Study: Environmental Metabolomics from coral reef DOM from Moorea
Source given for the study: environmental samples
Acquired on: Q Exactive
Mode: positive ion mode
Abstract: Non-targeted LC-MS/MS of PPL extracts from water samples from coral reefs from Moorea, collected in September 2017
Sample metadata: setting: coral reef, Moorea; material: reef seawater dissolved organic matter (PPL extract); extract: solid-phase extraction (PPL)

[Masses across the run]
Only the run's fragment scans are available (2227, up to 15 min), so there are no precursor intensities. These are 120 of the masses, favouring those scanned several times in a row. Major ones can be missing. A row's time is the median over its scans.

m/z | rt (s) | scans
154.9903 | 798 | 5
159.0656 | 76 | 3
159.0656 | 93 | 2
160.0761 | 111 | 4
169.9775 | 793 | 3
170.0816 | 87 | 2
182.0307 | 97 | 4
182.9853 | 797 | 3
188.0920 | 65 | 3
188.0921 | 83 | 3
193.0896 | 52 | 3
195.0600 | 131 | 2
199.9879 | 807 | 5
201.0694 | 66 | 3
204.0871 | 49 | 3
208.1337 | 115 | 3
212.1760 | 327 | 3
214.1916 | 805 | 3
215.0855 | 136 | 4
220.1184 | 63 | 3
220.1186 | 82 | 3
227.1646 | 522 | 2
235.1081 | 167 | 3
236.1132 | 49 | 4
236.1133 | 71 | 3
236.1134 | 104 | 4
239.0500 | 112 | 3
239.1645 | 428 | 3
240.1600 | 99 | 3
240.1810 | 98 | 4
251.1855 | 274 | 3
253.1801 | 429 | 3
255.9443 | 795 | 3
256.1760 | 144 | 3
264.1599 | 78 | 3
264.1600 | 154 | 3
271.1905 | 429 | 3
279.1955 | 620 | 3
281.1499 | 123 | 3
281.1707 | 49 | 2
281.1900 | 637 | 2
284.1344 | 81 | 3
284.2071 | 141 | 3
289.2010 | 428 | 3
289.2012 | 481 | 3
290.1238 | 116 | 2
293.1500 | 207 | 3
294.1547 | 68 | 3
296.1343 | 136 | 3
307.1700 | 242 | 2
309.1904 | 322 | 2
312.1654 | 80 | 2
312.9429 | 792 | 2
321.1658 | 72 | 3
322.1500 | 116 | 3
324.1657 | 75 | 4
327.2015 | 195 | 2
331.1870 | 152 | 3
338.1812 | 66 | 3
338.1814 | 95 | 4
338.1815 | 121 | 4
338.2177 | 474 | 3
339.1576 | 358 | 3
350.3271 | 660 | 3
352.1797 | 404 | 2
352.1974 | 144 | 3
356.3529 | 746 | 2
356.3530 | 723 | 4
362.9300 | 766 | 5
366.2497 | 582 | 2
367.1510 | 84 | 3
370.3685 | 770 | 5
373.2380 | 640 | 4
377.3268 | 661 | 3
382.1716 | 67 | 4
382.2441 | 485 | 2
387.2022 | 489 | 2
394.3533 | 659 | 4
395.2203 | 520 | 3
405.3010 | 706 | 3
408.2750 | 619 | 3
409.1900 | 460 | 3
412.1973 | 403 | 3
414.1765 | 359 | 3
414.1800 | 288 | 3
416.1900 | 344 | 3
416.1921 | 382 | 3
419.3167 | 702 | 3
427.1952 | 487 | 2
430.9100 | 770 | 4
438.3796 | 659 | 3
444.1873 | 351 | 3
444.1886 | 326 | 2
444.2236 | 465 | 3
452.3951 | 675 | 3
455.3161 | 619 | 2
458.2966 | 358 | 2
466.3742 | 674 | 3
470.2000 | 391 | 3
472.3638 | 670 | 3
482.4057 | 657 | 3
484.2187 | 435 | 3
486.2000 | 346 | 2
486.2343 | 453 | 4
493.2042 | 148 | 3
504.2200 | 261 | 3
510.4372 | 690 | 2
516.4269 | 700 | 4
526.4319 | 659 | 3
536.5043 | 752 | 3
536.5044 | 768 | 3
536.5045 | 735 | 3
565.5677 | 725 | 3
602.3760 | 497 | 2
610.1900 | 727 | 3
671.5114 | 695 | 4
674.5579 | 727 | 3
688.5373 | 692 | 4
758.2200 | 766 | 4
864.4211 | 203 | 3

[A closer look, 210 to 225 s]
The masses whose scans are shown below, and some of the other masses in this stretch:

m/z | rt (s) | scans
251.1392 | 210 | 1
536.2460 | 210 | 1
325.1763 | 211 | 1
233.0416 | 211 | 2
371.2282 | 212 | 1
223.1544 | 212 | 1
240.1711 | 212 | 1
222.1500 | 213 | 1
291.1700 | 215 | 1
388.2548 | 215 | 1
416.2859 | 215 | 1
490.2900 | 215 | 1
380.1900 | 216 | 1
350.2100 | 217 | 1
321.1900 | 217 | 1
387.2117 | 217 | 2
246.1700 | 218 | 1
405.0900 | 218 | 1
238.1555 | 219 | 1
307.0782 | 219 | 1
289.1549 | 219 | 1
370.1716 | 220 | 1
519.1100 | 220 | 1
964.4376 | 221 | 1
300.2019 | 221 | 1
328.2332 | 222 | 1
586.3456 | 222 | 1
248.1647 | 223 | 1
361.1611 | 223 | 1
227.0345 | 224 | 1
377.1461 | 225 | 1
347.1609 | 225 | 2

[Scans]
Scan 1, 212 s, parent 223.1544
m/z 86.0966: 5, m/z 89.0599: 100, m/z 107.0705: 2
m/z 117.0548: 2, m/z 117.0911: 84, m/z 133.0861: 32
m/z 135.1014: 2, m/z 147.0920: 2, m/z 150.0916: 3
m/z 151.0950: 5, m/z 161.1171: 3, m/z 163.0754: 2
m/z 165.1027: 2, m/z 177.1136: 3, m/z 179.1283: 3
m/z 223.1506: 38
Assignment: The ion is C10H23O5+. Confidence 1.00. Likely class: Organooxygen compounds.
Peak assignments: 133.0861 = C6H13O3+ | 117.0911 = C6H13O2+ | 89.0599 = C4H9O2+

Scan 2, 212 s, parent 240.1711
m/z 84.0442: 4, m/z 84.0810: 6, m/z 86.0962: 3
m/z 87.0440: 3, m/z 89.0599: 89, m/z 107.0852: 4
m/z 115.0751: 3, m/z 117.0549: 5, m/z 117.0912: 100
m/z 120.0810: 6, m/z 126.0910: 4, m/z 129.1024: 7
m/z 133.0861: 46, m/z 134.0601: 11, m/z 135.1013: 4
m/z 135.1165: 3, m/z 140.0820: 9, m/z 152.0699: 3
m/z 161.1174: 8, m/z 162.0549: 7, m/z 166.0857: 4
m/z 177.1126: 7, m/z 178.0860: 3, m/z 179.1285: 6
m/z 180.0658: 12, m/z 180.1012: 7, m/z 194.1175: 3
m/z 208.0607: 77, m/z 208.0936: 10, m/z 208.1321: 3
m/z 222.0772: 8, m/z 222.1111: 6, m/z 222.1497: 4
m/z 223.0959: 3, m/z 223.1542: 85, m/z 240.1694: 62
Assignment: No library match. No confident formula. Fragments with one fitting formula: 161.1174 C8H17O3+, 140.0820 C6H10N3O+, 129.1024 C6H13N2O+, 120.0810 C8H10N+, 117.0912 C6H13O2+, 89.0599 C4H9O2+, 84.0810 C5H10N+. Possible markers: 89.0599 (polyethylene glycol unit).

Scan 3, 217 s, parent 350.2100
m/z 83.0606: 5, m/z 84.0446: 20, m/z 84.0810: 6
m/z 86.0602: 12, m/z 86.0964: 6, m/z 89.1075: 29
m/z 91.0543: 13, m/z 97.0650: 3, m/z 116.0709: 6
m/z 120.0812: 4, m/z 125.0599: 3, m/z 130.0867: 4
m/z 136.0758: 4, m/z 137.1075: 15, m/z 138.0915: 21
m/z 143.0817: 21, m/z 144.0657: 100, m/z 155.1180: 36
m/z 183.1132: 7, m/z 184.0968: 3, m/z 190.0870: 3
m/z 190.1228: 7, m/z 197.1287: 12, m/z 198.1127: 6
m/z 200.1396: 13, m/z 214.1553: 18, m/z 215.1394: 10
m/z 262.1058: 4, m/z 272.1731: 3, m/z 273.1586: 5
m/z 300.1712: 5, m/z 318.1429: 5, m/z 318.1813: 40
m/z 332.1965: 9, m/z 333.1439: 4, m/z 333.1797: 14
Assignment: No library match. No confident formula. Fragments with one fitting formula: 155.1180 C8H15N2O+, 144.0657 C6H10NO3+, 143.0817 C6H11N2O2+, 138.0915 C8H12NO+, 137.1075 C8H13N2+, 116.0709 C5H10NO2+, 91.0543 C7H7+, 89.1075 C4H13N2+, 86.0964 C5H12N+, 86.0602 C4H8NO+, 84.0810 C5H10N+, 84.0446 C4H6NO+. Possible markers: 84.0446 (glutamate or glutamine fragment).

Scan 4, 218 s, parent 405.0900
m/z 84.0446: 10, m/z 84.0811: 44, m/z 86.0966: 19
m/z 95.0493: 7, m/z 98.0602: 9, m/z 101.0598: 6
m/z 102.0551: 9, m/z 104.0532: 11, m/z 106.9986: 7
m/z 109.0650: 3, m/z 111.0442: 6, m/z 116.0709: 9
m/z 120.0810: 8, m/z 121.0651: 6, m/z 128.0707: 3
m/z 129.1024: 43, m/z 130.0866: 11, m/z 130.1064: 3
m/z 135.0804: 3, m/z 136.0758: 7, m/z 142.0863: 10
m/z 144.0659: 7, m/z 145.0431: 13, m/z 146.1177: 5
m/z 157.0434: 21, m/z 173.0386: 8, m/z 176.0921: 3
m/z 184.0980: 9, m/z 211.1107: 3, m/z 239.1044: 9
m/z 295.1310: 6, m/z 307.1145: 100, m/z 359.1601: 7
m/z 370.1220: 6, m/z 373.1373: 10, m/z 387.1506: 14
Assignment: Ion C12H26N2O7PS2+, likely [M+H]+ of C12H25N2O7PS2; structure open. Confidence 0.79. Likely class: Carboxylic acids and derivatives.
Possible structures for C12H25N2O7PS2 [M+H]+ (probability): 0.47 CSSCCNC(=O)CCNC(=O)C(O)C(C)(C)COP(=O)(O)O | 0.53 something else
Peak assignments: 307.1145 = C12H23N2O3S2+ | 295.1310 = C12H24O6P+ | 239.1044 = C9H20O5P+ | 184.0980 = C9H14NO3+ | 173.0386 = C6H9N2O2S+ | 157.0434 = C6H9N2OS+ | 146.1177 = C7H16NO2+ | 145.0431 = C5H9N2OS+ | 144.0659 = C6H10NO3+ | 142.0863 = C7H12NO2+ | 136.0758 = C8H10NO+ | 130.0866 = C6H12NO2+ | 129.1024 = C6H13N2O+ | 121.0651 = C8H9O+ | 120.0810 = C8H10N+ | 116.0709 = C5H10NO2+ | 111.0442 = C6H7O2+ | 104.0532 = C4H10NS+ | 102.0551 = C4H8NO2+ | 101.0598 = C5H9O2+ | 98.0602 = C5H8NO+ | 95.0493 = C6H7O+ | 86.0966 = C5H12N+ | 84.0811 = C5H10N+ | 84.0446 = C4H6NO+

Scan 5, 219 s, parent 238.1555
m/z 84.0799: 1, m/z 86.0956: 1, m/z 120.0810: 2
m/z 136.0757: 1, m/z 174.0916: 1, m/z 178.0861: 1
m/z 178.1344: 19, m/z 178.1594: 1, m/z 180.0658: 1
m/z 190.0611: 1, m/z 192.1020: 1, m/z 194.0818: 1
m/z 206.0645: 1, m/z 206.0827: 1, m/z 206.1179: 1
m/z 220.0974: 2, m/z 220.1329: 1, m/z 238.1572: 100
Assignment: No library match. Tentative formulas, best first: C12H20N3O2+, score 0.56. Under C12H20N3O2+: fragments: 192.1020 C11H14NO2+, 178.1344 C10H16N3+, 178.0861 C10H12NO2+, 174.0916 C11H12NO+, 120.0810 C8H10N+, 86.0956 C5H12N+. Mass differences fit C2H4O2 to 178.1344.

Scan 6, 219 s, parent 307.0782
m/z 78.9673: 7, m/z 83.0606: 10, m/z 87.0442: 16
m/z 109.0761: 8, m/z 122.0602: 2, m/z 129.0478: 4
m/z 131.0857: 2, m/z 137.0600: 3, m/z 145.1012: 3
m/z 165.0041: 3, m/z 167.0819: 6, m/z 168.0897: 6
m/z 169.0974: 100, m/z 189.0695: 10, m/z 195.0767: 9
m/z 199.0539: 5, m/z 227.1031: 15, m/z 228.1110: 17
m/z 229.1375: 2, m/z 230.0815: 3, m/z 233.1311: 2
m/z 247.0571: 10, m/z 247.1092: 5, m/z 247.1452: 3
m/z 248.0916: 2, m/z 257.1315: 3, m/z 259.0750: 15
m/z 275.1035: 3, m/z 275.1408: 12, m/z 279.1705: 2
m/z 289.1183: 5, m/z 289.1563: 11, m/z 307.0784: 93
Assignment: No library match. Tentative formulas, best first: C11H19N2O4S2+, score 0.30. Mass differences fit CH4S to 259.0750. Fragments with one fitting formula: 87.0442 C4H7O2+, 83.0606 C4H7N2+.

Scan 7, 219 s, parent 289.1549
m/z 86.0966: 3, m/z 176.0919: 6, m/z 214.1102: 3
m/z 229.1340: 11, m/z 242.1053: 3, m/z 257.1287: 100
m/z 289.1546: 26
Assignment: [M+H]+ of C16H20N2O3; best candidate, uncertain: COC(=O)c1ccc(C)cc1C1=NC(C)(C(C)C)C(=O)N1. Confidence 0.62.
Possible structures for C16H20N2O3 [M+H]+ (probability): 0.62 COC(=O)c1ccc(C)cc1C1=NC(C)(C(C)C)C(=O)N1 | 0.16 Imazamethabenz methyl (meta), COC(=O)c1cc(C)ccc1C1=NC(C)(C(C)C)C(=O)N1 | 0.06 Rollipyrrole, C=CC1=C(C)C(=O)NC1(C=C1NC(=O)C(CC)=C1C)OC | 0.04 CCC1=C(C)C(=O)NC1=Cc1[nH]c(C)c(C(=O)OC)c1C | 0.12 something else
Peak assignments: 289.1546 = C16H21N2O3+ precursor | 257.1287 = C15H17N2O2+ | 229.1340 = C14H17N2O+

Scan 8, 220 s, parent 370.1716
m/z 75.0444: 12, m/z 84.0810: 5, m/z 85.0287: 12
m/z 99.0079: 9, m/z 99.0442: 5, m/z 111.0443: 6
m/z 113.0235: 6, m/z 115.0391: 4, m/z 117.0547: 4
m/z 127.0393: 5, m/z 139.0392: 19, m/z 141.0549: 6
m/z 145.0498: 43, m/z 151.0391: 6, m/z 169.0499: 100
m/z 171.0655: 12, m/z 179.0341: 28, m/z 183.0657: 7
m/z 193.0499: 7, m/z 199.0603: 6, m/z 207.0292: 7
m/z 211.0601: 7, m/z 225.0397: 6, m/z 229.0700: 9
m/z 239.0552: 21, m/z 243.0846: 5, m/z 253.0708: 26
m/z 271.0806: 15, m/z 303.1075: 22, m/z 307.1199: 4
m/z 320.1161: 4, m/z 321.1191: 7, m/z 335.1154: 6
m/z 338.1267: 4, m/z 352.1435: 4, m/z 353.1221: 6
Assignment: Ion C14H28NO10+, likely [M+NH4]+ of C14H24O10; structure open. Confidence 0.90.
Peak assignments: 321.1191 = C13H21O9+ | 303.1075 = C13H19O8+ | 253.0708 = C12H13O6+ | 239.0552 = C11H11O6+ | 199.0603 = C9H11O5+ | 193.0499 = C10H9O4+ | 183.0657 = C9H11O4+ | 179.0341 = C9H7O4+ | 171.0655 = C8H11O4+ | 169.0499 = C8H9O4+ | 151.0391 = C8H7O3+ | 145.0498 = C6H9O4+ | 141.0549 = C7H9O3+ | 139.0392 = C7H7O3+ | 127.0393 = C6H7O3+ | 113.0235 = C5H5O3+ | 111.0443 = C6H7O2+ | 99.0442 = C5H7O2+ | 99.0079 = C4H3O3+ | 85.0287 = C4H5O2+ | 75.0444 = C3H7O2+

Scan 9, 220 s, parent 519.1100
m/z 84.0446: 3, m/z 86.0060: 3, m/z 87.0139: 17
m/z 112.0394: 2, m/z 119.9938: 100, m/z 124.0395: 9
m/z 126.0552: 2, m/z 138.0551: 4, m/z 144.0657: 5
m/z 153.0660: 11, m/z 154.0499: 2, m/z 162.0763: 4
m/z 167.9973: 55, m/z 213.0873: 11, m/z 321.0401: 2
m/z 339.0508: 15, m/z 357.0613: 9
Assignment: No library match. No confident formula. Fragments with one fitting formula: 153.0660 C7H9N2O2+, 124.0395 C6H6NO2+.

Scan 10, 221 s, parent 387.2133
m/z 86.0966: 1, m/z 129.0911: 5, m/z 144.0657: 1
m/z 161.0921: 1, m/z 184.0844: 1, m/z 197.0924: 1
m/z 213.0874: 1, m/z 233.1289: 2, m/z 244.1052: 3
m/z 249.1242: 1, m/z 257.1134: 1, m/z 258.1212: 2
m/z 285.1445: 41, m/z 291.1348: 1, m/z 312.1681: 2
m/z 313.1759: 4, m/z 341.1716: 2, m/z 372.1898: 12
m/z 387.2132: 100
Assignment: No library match. Tentative formulas, best first: C18H31N2O7+, score 0.61. The first would be C18H30N2O7 as [M+H]+. Under C18H31N2O7+: assigned product ions: 341.1716 C16H25N2O6+, 313.1759 C15H25N2O5+, 285.1445 C13H21N2O5+, 129.0911 C7H13O2+.

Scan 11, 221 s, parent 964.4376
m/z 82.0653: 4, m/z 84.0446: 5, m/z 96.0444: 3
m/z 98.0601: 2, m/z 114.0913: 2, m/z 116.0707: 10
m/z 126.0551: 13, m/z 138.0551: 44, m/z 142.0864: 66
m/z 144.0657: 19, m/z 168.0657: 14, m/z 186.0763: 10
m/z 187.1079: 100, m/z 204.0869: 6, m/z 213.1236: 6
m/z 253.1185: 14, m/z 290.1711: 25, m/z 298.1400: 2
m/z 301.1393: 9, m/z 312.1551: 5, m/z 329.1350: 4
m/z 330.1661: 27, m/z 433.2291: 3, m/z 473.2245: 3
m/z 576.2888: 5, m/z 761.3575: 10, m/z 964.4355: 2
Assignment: Ion C40H66N7O20+, likely [M+H]+ of C40H65N7O20; structure open. Confidence 0.91.
Peak assignments: 964.4355 = C40H66N7O20+ precursor | 761.3575 = C32H53N6O15+ | 330.1661 = C14H24N3O6+ | 312.1551 = C14H22N3O5+ | 301.1393 = C13H21N2O6+ | 290.1711 = C12H24N3O5+ | 253.1185 = C12H17N2O4+ | 213.1236 = C10H17N2O3+ | 204.0869 = C8H14NO5+ | 187.1079 = C8H15N2O3+ | 186.0763 = C8H12NO4+ | 168.0657 = C8H10NO3+ | 144.0657 = C6H10NO3+ | 142.0864 = C7H12NO2+ | 138.0551 = C7H8NO2+ | 126.0551 = C6H8NO2+ | 116.0707 = C5H10NO2+ | 84.0446 = C4H6NO+

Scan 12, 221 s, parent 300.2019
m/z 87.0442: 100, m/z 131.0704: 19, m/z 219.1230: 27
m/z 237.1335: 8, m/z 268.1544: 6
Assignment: [M+NH4]+ of C12H26O7; best candidate, uncertain: Hexaethylene glycol, OCCOCCOCCOCCOCCOCCO. Confidence 0.61.
Possible structures for C12H26O7 [M+NH4]+ (probability): 0.61 Hexaethylene glycol, OCCOCCOCCOCCOCCOCCO | 0.39 something else
Peak assignments: 237.1335 = C10H21O6+ | 219.1230 = C10H19O5+ | 131.0704 = C6H11O3+ | 87.0442 = C4H7O2+

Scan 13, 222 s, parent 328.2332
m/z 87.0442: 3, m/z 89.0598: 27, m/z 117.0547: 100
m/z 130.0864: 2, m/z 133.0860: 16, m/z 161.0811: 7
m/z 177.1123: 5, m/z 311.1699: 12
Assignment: Best ion formula, uncertain: C14H34NO7+. Confidence 0.54.
Peak assignments: 177.1123 = C8H17O4+ | 161.0811 = C7H13O4+ | 133.0860 = C6H13O3+ | 117.0547 = C5H9O3+ | 89.0598 = C4H9O2+

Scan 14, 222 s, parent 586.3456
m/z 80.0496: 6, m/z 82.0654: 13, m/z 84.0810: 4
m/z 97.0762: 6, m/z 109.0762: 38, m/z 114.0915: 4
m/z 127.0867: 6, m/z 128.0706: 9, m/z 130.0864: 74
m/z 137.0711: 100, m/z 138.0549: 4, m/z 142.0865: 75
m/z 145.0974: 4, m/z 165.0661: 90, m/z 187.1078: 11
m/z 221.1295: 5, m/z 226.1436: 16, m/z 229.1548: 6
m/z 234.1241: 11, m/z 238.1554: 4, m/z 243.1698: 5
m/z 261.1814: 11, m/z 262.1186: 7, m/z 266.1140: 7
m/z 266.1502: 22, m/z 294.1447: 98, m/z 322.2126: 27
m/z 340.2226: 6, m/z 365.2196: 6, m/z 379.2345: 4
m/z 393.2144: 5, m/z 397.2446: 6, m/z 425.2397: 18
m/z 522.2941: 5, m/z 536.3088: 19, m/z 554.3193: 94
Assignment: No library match. Tentative formulas, best first: C27H48N5O9+, score 0.87. The first would be C27H47N5O9 as [M+H]+. Under C27H48N5O9+: assigned ions: 554.3193 C26H44N5O8+, 536.3088 C26H42N5O7+, 425.2397 C20H33N4O6+, 393.2144 C19H29N4O5+, 365.2196 C18H29N4O4+, 340.2226 C17H30N3O4+, 322.2126 C17H28N3O3+, 294.1447 C14H20N3O4+, 266.1502 C13H20N3O3+, 266.1140 C12H16N3O4+, 262.1186 C13H16N3O3+, 261.1814 C12H25N2O4+, 243.1698 C12H23N2O3+, 238.1554 C12H20N3O2+, 234.1241 C12H16N3O2+, 229.1548 C11H21N2O3+, 226.1436 C12H20NO3+, 221.1295 C12H17N2O2+, 187.1078 C8H15N2O3+, 165.0661 C8H9N2O2+, 145.0974 C6H13N2O2+, 142.0865 C7H12NO2+, 138.0549 C7H8NO2+, 137.0711 C7H9N2O+, 130.0864 C6H12NO2+, 128.0706 C6H10NO2+, 127.0867 C6H11N2O+, 109.0762 C6H9N2+, 97.0762 C5H9N2+, 84.0810 C5H10N+, 82.0654 C5H8N+, 80.0496 C5H6N+. Mass differences fit CH4O to 554.3193.

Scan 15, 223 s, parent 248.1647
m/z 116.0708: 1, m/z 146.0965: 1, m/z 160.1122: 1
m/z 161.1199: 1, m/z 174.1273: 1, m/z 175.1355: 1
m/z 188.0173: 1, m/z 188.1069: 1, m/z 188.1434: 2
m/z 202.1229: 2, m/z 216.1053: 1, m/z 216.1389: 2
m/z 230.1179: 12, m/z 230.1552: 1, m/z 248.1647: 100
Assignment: Best ion formula, uncertain: C15H22NO2+.

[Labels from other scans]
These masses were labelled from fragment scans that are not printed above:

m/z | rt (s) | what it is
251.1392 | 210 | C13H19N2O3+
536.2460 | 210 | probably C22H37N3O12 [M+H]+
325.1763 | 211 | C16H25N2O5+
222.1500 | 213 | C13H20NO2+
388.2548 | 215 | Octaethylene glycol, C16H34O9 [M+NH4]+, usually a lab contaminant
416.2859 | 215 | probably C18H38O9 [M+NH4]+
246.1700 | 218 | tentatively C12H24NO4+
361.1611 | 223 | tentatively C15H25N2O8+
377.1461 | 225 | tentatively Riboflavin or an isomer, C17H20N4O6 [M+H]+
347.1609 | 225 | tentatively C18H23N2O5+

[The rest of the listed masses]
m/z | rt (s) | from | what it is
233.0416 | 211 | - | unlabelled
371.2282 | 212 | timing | probably [M+H]+ of the molecule that gives 388.2548 (Octaethylene glycol), usually a lab contaminant
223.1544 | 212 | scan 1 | C10H23O5+
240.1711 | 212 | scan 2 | unlabelled
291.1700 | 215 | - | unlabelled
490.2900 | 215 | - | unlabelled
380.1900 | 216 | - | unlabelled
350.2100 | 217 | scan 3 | unlabelled
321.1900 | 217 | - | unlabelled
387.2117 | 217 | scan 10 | unlabelled
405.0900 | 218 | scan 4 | probably C12H25N2O7PS2 [M+H]+
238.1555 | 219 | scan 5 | unlabelled
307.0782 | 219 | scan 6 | unlabelled
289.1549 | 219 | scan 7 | tentatively COC(=O)c1ccc(C)cc1C1=NC(C)(C(C)C)C(=O)N1, C16H20N2O3 [M+H]+
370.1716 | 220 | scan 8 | probably C14H24O10 [M+NH4]+
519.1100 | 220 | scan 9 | unlabelled
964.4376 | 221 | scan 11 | probably C40H65N7O20 [M+H]+
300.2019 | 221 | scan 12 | tentatively Hexaethylene glycol, C12H26O7 [M+NH4]+, usually a lab contaminant
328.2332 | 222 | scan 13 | tentatively C14H34NO7+
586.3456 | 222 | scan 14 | unlabelled
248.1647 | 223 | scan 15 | tentatively C15H22NO2+
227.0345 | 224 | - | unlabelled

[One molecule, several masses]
- At 215 s, 2 masses probably come from one molecule, Octaethylene glycol (C16H34O9), usually a lab contaminant: 388.2548 [M+NH4]+ and 371.2282 [M+H]+.